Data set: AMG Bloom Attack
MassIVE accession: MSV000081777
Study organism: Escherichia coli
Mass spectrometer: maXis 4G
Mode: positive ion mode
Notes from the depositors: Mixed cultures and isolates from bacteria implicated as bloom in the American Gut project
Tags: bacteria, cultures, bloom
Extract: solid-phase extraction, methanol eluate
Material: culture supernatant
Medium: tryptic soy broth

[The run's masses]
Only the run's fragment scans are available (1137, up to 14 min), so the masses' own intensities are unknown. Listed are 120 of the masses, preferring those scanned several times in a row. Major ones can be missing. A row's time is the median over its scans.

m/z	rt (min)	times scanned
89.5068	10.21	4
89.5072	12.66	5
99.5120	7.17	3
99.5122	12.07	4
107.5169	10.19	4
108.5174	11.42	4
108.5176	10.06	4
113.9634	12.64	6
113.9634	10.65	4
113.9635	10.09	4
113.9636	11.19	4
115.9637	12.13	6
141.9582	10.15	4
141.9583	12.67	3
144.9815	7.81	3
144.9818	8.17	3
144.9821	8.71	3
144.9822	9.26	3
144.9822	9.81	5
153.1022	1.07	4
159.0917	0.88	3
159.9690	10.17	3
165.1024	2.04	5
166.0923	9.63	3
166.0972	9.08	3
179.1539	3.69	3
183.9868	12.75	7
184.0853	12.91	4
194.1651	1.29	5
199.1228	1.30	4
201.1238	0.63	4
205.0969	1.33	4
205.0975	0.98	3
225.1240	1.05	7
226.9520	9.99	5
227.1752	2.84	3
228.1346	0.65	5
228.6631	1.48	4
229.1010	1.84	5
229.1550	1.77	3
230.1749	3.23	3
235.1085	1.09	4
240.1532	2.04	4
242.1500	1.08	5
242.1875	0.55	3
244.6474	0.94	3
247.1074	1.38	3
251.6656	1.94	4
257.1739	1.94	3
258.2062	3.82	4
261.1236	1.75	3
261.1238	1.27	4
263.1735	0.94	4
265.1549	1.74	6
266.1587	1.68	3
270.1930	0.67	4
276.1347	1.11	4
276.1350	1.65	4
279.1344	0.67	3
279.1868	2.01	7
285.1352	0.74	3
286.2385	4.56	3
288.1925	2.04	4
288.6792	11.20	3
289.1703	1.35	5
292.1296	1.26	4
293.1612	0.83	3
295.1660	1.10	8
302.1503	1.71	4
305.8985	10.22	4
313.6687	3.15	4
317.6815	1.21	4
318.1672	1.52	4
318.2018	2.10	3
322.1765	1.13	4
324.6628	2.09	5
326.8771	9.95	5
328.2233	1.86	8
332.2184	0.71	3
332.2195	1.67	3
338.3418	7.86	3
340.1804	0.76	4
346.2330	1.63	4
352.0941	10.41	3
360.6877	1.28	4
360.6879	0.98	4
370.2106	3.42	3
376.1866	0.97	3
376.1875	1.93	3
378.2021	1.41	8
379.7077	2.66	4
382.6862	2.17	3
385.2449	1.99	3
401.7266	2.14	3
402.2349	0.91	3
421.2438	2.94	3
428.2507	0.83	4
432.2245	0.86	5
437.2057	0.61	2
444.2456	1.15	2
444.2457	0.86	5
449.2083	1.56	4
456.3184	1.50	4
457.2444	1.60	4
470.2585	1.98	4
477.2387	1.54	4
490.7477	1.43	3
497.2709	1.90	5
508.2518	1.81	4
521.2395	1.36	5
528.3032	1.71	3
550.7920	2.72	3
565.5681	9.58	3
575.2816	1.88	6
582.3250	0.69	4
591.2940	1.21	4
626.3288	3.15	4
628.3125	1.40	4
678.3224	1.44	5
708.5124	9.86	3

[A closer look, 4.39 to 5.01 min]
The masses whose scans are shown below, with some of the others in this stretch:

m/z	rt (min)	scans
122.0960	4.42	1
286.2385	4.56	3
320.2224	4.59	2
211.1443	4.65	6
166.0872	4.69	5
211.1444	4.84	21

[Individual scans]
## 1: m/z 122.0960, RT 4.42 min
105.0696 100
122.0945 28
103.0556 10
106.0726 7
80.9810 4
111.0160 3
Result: The ion is C8H12N+. Confidence 1.00. Likely class: Benzene and substituted derivatives.
Fragment ions: m/z 122.0945 C8H12N+ (precursor); m/z 105.0696 C8H9+ (loss of NH3)

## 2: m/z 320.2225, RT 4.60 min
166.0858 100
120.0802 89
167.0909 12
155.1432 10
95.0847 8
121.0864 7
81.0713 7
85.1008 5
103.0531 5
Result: Phe-C10:0, C19H29NO3, [M+H]+, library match (level 2). SMILES CCCCCCCCCC(=O)NC(Cc1ccccc1)C(=O)O Stereochemistry is not determined.
Fragment ions: m/z 166.0858 C9H12NO2+ from *NC(Cc1ccccc1)C(=O)O; m/z 155.1432 C10H19O+ from *C(=O)CCCCCCCCC; m/z 120.0802 C8H10N+ phenylalanine immonium; m/z 103.0531 C8H7+; m/z 95.0847 C7H11+; m/z 85.1008 C6H13+; m/z 81.0713 C6H9+

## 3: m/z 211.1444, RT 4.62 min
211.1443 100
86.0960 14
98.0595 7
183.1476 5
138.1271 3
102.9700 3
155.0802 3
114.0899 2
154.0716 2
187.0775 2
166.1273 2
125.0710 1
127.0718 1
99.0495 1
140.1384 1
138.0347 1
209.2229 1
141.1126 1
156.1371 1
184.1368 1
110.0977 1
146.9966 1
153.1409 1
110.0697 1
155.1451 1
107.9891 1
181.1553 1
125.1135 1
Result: The ion is C11H19N2O2+. Confidence 0.94. Likely class: Carboxylic acids and derivatives.
Fragment ions: m/z 211.1443 C11H19N2O2+ (precursor); m/z 183.1476 C10H19N2O+ (loss of CO); m/z 156.1371 C9H18NO+ (loss of C2HNO); m/z 155.0802 C7H11N2O2+ (loss of C4H8); m/z 138.1271 C9H16N+ (loss of C2H3NO2); m/z 125.0710 C6H9N2O+ (loss of C5H10O); m/z 114.0899 C6H12NO+ (loss of C5H7NO); m/z 110.0977 C7H12N+; m/z 98.0595 C5H8NO+; m/z 86.0960 C5H12N+

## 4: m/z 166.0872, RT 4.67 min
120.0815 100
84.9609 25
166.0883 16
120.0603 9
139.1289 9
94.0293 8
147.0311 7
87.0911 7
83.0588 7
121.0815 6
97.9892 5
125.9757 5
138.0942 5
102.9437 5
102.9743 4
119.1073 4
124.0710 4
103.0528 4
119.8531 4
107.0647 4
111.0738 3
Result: The ion is C9H12NO2+. Possibly formed in the source. Confidence 0.94.
Fragment ions: m/z 120.0815 C8H10N+ (loss of CH2O2); m/z 103.0528 C8H7+ (loss of CH5NO2); m/z 94.0293 C5H4NO+ (loss of C4H8O)

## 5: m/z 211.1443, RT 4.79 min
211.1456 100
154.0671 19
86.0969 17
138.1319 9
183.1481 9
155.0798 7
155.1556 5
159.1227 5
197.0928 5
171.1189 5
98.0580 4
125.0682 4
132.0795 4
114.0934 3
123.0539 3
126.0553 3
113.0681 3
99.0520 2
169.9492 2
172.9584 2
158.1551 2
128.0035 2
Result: Ion formula probably C11H19N2O2+.

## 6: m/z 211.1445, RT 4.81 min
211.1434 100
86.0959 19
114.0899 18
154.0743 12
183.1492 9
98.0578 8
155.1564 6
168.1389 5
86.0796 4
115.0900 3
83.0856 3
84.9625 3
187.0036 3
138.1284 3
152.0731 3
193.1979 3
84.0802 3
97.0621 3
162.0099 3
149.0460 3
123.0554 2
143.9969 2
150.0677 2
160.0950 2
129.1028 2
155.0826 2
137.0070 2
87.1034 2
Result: [M+H]+ of C11H18N2O2; a weak lead is Cyclo(proline-leucine), CC(C)CC1NC(=O)C2CCCN2C1=O or something close to it. Confidence 0.57. Likely class: Carboxylic acids and derivatives.
Fragment ions: m/z 211.1434 C11H19N2O2+ (precursor); m/z 183.1492 C10H19N2O+ (loss of CO); m/z 168.1389 C10H18NO+ (loss of HNCO); m/z 155.0826 C7H11N2O2+ (loss of C4H8); m/z 138.1284 C9H16N+ (loss of C2H3NO2); m/z 129.1028 C6H13N2O+ (loss of C5H6O); m/z 123.0554 C6H7N2O+ (loss of C5H12O); m/z 114.0899 C6H12NO+ (loss of C5H7NO); m/z 86.0959 C5H12N+; m/z 84.0802 C5H10N+; m/z 83.0856 C6H11+

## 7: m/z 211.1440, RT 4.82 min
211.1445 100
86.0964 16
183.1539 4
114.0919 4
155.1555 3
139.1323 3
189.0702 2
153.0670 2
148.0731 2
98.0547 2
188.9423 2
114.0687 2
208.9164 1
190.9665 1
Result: C11H19N2O2+; most likely C11H18N2O2 as [M+H]+. No structure assigned. Confidence 0.87.
Fragment ions: m/z 211.1445 C11H19N2O2+ (precursor); m/z 155.1555 C9H19N2+ (loss of C2O2); m/z 153.0670 C7H9N2O2+ (loss of C4H10); m/z 114.0919 C6H12NO+ (loss of C5H7NO); m/z 86.0964 C5H12N+
Structure candidates for C11H18N2O2 [M+H]+, most likely first: Cyclo(proline-leucine), CC(C)CC1NC(=O)C2CCCN2C1=O (25%); CCCCC1NC(=O)C2CCCN2C1=O (5%); something else (70%)

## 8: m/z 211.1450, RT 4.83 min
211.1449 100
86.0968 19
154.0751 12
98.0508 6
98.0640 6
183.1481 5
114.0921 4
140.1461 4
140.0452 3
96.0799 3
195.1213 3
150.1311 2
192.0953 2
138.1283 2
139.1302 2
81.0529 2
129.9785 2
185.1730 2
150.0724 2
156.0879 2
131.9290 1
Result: [M+H]+ of C11H18N2O2; a weak lead is Cyclo(proline-leucine), CC(C)CC1NC(=O)C2CCCN2C1=O or something close to it.

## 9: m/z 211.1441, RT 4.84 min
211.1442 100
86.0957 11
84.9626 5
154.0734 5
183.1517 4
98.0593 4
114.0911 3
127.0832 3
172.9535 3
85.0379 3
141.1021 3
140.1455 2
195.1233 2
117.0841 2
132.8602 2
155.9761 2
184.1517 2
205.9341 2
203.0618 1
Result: [M+H]+ of C11H18N2O2; a weak lead is Cyclo(proline-leucine), CC(C)CC1NC(=O)C2CCCN2C1=O or something close to it. Confidence 0.63.
Fragment ions: m/z 211.1442 C11H19N2O2+ (precursor); m/z 141.1021 C7H13N2O+ (loss of C4H6O); m/z 114.0911 C6H12NO+ (loss of C5H7NO); m/z 98.0593 C5H8NO+; m/z 86.0957 C5H12N+; m/z 85.0379 C3H5N2O+
Structure candidates for C11H18N2O2 [M+H]+, most likely first: Cyclo(proline-leucine), CC(C)CC1NC(=O)C2CCCN2C1=O (43%); CCCCC1NC(=O)C2CCCN2C1=O (8%); 3-butan-2-yl-1-prop-2-enylpiperazine-2,5-dione, C=CCN1CC(=O)NC(C(C)CC)C1=O (4%); something else (45%)

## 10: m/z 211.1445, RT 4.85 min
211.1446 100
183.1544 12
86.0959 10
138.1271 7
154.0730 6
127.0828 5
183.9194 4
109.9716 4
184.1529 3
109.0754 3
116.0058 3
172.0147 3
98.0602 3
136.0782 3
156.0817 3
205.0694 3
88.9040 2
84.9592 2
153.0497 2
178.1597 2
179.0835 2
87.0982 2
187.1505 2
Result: Ion formula probably C11H19N2O2+.

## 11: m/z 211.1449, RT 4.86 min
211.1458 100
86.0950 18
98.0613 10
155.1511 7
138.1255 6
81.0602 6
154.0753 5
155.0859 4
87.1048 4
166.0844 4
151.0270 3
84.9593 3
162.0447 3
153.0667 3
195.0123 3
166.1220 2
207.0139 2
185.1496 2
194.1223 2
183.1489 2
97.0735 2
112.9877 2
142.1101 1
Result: [M+H]+ of C11H18N2O2; a weak lead is Cyclo(proline-leucine), CC(C)CC1NC(=O)C2CCCN2C1=O or something close to it.

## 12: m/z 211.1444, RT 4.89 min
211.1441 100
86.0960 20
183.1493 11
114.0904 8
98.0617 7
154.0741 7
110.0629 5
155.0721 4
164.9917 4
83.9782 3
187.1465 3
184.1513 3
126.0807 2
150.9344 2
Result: [M+H]+ of C11H18N2O2; a weak lead is Cyclo(proline-leucine), CC(C)CC1NC(=O)C2CCCN2C1=O or something close to it. Confidence 0.63.
Fragment ions: m/z 211.1441 C11H19N2O2+ (precursor); m/z 183.1493 C10H19N2O+ (loss of CO); m/z 114.0904 C6H12NO+ (loss of C5H7NO); m/z 86.0960 C5H12N+
Structure candidates for C11H18N2O2 [M+H]+, most likely first: Cyclo(proline-leucine), CC(C)CC1NC(=O)C2CCCN2C1=O (43%); CCCCC1NC(=O)C2CCCN2C1=O (6%); something else (51%)

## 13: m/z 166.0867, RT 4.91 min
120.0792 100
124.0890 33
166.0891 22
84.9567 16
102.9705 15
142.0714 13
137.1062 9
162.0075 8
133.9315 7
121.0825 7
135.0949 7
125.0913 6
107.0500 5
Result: C9H12NO2+; most likely C9H11NO2 as [M+H]+. No structure assigned. A better scan would help confirm this. Confidence 0.84.
Fragment ions: m/z 120.0792 C8H10N+ (loss of CH2O2); m/z 107.0500 C7H7O+ (loss of C2H5NO)
Structure candidates for C9H11NO2 [M+H]+, most likely first: Phenylalanine, NC(Cc1ccccc1)C(=O)O (26%); something else (74%)

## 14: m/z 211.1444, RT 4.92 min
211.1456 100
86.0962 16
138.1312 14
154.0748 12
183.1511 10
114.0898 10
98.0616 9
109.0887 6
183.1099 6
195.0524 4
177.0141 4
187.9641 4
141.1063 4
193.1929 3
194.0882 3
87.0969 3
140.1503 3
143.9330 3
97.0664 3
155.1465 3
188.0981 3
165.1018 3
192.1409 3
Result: [M+H]+ of C11H18N2O2; a weak lead is Cyclo(proline-leucine), CC(C)CC1NC(=O)C2CCCN2C1=O or something close to it.

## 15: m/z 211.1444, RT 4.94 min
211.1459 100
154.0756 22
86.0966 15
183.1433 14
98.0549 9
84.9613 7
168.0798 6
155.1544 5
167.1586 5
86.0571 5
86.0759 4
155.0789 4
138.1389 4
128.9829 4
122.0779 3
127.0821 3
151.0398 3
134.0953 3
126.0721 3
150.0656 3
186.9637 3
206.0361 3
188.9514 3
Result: Ion formula probably C11H19N2O2+.

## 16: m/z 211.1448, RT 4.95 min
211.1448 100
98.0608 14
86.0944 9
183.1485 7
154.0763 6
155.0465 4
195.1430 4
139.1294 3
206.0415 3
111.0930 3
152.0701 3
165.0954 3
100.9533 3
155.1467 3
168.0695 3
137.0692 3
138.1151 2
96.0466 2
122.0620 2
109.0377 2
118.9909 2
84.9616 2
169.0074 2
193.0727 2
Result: Ion formula probably C11H19N2O2+.

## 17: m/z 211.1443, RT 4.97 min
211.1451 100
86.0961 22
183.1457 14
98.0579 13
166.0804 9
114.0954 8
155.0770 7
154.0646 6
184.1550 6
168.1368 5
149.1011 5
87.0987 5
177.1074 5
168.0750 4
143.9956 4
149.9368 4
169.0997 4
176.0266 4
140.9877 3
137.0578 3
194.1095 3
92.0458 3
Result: Ion formula probably C11H19N2O2+.

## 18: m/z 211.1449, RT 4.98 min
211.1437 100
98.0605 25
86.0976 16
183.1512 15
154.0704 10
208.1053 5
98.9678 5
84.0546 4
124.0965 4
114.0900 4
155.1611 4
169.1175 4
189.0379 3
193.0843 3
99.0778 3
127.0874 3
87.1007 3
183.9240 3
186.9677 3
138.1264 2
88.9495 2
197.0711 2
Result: [M+H]+ of C11H18N2O2; a weak lead is Cyclo(proline-leucine), CC(C)CC1NC(=O)C2CCCN2C1=O or something close to it.

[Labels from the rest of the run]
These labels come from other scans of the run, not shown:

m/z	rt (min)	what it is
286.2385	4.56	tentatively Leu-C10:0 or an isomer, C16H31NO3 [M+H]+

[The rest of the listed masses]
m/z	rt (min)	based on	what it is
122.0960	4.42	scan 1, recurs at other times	C8H12N+ (perhaps background, or a peak's tail)
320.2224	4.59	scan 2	putatively Phe-C10:0, C19H29NO3 [M+H]+
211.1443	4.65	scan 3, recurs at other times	C11H19N2O2+ (perhaps background, or a peak's tail)
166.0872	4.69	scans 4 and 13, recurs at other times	probably C9H11NO2 [M+H]+ (perhaps background, or a peak's tail)
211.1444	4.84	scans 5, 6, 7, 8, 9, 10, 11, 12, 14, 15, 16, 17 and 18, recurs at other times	tentatively Cyclo(proline-leucine) or an isomer, C11H18N2O2 [M+H]+ (perhaps background, or a peak's tail)